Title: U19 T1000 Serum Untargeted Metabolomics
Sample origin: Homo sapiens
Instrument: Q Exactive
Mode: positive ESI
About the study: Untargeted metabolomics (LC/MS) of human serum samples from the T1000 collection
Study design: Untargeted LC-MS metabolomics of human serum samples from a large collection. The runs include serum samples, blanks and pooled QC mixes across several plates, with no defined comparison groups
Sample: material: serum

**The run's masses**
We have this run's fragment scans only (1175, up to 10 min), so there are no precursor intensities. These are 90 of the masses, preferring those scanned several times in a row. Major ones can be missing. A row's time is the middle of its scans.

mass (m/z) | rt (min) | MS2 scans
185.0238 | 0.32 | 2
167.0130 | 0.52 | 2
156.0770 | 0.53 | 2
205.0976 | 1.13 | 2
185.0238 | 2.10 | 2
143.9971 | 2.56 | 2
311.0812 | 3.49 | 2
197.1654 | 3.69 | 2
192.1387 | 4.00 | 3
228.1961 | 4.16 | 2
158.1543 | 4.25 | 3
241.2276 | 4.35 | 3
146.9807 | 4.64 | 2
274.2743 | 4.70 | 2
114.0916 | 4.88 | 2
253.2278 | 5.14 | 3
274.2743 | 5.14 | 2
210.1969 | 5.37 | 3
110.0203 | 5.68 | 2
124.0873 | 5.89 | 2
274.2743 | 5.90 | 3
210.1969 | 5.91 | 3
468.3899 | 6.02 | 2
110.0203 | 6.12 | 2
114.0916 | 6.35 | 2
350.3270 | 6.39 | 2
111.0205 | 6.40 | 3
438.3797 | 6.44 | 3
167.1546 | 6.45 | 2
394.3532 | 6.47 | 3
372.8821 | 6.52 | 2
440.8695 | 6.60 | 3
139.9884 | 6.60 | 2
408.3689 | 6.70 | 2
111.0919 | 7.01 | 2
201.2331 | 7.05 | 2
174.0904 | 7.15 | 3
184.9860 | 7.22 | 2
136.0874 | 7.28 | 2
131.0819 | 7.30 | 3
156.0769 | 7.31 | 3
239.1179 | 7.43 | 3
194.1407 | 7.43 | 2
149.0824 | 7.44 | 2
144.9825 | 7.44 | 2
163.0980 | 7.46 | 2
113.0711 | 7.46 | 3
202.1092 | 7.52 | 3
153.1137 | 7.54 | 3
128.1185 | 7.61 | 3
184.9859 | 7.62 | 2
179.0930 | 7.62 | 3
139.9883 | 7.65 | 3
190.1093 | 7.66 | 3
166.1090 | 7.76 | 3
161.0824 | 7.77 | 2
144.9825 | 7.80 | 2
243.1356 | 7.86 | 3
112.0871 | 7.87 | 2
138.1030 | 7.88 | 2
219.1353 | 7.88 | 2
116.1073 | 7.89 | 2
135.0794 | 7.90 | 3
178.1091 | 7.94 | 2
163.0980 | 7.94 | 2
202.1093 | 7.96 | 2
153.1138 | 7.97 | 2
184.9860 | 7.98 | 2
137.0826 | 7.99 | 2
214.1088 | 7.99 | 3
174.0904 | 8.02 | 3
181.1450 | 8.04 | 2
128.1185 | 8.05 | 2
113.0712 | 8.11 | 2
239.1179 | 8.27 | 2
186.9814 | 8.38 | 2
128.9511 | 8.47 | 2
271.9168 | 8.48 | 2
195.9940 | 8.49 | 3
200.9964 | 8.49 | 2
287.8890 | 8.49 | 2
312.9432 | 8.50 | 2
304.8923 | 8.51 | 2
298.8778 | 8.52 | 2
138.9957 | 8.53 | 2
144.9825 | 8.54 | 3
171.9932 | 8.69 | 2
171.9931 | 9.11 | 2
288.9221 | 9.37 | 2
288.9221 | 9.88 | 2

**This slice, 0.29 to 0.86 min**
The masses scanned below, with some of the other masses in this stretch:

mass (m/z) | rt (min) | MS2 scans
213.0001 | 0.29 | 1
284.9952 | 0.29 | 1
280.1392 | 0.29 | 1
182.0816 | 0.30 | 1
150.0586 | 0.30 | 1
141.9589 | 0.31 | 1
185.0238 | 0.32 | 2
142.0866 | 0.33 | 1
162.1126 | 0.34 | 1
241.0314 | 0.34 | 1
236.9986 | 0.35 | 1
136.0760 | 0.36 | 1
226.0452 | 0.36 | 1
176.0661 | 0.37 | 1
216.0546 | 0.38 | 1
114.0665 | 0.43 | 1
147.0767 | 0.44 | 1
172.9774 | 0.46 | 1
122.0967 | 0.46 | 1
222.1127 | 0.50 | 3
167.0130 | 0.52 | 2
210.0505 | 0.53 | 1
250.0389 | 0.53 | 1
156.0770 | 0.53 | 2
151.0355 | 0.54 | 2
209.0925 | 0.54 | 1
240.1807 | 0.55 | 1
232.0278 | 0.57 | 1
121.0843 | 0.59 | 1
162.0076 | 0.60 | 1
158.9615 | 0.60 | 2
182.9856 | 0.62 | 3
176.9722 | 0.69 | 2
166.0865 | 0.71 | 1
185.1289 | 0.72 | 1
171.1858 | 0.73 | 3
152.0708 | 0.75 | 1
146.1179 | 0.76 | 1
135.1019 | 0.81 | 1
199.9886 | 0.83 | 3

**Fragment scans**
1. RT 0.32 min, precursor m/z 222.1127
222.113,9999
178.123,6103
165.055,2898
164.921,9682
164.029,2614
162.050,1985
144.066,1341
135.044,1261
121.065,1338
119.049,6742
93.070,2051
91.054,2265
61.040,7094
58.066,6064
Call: Composition C12H16NO3+; not identified further.
Peak formulas, by exact mass: m/z 222.113 precursor | m/z 178.123 C11H16NO+ loss of CO2 | m/z 165.055 C9H9O3+ loss of C3H7N | m/z 144.066 C6H10NO3+ loss of C6H6 | m/z 135.044 C8H7O2+ loss of C4H9NO | m/z 121.065 C8H9O+ | m/z 119.049 C8H7O+ | m/z 93.070 C7H9+ | m/z 91.054 C7H7+ | m/z 58.066 C3H8N+

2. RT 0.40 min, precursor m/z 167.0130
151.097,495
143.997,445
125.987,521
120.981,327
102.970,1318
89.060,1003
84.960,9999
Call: Likely inorganic or metal-containing ion.

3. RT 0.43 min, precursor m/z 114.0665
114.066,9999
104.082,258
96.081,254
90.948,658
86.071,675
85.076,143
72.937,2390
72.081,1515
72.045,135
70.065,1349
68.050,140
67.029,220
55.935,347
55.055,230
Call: Tentative composition C4H8N3O+.

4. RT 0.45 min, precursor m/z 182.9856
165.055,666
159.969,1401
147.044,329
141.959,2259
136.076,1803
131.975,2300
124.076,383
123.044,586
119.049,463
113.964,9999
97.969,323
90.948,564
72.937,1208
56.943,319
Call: Reads as iron adduct ion (FeC5H7N2O2+).

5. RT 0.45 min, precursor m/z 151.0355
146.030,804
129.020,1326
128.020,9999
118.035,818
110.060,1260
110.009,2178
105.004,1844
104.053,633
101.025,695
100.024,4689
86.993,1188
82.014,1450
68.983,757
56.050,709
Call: Reads as magnesium adduct ion (MgC5H7N2O2+).

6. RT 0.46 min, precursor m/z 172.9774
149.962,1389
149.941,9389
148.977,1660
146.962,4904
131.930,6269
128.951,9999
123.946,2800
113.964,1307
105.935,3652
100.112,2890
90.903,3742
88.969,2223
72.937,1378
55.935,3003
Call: Likely inorganic or metal-containing ion.

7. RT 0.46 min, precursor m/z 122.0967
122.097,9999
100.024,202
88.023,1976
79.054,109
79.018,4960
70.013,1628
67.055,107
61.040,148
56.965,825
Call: Tentative composition C8H12N+. A better scan would help confirm this.

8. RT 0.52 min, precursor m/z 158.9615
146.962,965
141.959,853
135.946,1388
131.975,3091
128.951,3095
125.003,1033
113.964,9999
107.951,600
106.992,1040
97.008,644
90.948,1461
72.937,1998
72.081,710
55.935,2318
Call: Likely salt cluster ion.

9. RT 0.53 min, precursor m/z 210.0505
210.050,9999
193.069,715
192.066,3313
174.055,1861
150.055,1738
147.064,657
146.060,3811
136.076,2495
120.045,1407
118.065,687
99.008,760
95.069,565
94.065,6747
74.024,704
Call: By mass alone: 99.008 C4H3O3+, 74.024 C2H4NO2+. No formula scored well. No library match.

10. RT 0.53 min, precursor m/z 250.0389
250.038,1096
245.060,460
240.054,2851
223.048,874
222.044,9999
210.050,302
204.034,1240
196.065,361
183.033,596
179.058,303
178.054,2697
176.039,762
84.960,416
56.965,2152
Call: Reads as calcium adduct ion (CaC10H12NO4+).

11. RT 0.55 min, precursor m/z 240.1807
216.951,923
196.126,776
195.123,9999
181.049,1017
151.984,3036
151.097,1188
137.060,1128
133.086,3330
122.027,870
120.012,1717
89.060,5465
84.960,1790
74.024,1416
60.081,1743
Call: Tentative composition C10H26NO5+.
Peak formulas, by exact mass: m/z 195.123 C8H19O5+ loss of C2H7N | m/z 151.097 C6H15O4+ loss of C4H11NO | m/z 89.060 C4H9O2+
Structure candidates for C10H22O5 [M+NH4]+, most likely first: 3,6,9,12-Tetraoxatetradecan-1-ol, CCOCCOCCOCCOCCO: 41% | none of these: 59%

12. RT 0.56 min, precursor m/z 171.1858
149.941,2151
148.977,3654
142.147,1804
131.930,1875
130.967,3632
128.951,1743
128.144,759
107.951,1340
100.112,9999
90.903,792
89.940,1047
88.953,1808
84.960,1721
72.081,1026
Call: Likely formula C10H22N2 ([M+H]+, ion C10H23N2+). Some main peaks are unassigned, so the spectrum may be mixed.

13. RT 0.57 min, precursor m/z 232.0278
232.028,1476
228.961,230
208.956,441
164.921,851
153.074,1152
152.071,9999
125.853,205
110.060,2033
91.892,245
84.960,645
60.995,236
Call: Likely Paracetamol sulfate, CC(=O)Nc1ccc(OS(=O)(=O)O)cc1 (C8H9NO5S, [M+H]+). Class: Organic sulfuric acids and derivatives. A better scan would help confirm this.
Peak formulas, by exact mass: m/z 232.028 precursor | m/z 152.071 C8H10NO2+ (piece *Oc1ccc(NC(C)=O)cc1) | m/z 110.060 C6H8NO+
Structure candidates for C8H9NO5S [M+H]+, most likely first: Paracetamol sulfate, CC(=O)Nc1ccc(OS(=O)(=O)O)cc1: 74% | none of these: 26%

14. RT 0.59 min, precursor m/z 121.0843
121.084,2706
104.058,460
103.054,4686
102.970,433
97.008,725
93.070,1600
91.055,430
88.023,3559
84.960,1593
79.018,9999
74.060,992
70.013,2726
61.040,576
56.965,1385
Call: Composition C8H10N+; not identified further. What was isolated is the M+1 isotope of that ion.

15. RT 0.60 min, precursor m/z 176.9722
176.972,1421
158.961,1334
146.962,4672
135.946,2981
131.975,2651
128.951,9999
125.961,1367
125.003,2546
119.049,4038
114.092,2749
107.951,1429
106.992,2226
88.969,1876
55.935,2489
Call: Likely inorganic or metal-containing ion.

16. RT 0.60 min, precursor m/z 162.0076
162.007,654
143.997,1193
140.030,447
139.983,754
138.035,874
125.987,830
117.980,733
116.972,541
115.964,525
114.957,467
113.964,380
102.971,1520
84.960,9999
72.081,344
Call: Likely inorganic or metal-containing ion.

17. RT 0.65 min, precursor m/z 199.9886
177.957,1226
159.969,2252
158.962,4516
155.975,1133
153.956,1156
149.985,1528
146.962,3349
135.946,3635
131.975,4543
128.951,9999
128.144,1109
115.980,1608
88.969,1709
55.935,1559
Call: Likely inorganic or metal-containing ion.

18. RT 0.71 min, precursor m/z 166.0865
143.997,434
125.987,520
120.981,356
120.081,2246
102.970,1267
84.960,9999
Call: Composition C9H12NO2+; not identified further. Some main peaks are unassigned, so the spectrum may be mixed.

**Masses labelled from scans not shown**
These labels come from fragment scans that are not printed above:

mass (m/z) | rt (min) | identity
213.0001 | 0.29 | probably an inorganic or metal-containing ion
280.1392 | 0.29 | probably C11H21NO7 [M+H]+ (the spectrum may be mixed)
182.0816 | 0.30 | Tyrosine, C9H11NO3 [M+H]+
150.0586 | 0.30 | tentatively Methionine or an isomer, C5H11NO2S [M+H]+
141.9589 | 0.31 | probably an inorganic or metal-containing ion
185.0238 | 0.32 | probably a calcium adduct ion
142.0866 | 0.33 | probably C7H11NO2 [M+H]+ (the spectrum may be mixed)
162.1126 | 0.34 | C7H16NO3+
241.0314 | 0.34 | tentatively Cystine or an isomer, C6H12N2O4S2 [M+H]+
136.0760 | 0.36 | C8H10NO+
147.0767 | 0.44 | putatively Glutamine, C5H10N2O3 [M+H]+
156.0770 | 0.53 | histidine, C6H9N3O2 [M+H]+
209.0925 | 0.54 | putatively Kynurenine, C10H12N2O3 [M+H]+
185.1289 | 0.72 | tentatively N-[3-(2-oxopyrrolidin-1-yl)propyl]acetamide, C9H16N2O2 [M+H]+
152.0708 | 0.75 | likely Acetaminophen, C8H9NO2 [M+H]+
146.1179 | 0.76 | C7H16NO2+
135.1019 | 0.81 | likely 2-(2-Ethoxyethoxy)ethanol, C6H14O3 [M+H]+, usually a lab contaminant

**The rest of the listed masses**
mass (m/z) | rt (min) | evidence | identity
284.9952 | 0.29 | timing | probably [M+2Na-H]+ of the molecule that gives 241.0314 (tentatively Cystine or an isomer)
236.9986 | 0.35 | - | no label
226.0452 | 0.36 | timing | probably [M+2Na-H]+ of the molecule that gives 182.0816 (Tyrosine)
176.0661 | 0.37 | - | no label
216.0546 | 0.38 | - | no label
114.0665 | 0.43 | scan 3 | tentatively C4H8N3O+
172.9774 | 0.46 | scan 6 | probably an inorganic or metal-containing ion
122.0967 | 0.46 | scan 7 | tentatively C8H12N+
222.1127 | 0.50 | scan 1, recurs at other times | C12H16NO3+ (perhaps background, or a peak's tail)
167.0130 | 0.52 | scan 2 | probably an inorganic or metal-containing ion
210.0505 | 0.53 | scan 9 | no label
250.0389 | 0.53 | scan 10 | probably a calcium adduct ion
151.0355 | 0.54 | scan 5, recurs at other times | probably a magnesium adduct ion (perhaps background, or a peak's tail)
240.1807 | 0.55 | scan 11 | tentatively C10H26NO5+
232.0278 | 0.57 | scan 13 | likely Paracetamol sulfate, C8H9NO5S [M+H]+
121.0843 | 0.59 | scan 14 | perhaps an isotope peak of C8H10N+
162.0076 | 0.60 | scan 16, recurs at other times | probably an inorganic or metal-containing ion (perhaps background, or a peak's tail)
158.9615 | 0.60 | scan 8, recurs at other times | probably a salt cluster ion (perhaps background, or a peak's tail)
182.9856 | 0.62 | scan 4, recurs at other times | probably an iron adduct ion (perhaps background, or a peak's tail)
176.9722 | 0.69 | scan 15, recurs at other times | probably an inorganic or metal-containing ion (perhaps background, or a peak's tail)
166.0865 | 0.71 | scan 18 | probably C9H12NO2+ (the spectrum may be mixed)
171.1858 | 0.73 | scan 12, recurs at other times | probably C10H22N2 [M+H]+ (the spectrum may be mixed) (perhaps background, or a peak's tail)
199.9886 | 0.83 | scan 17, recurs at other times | probably an inorganic or metal-containing ion (perhaps background, or a peak's tail)

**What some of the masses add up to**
- At 0.30 min, 2 masses probably come from one molecule, Tyrosine (C9H11NO3): 182.0816 [M+H]+ and 226.0452 [M+2Na-H]+.
- At 0.34 min, 2 masses probably come from one molecule, tentatively Cystine or an isomer (C6H12N2O4S2): 241.0314 [M+H]+ and 284.9952 [M+2Na-H]+.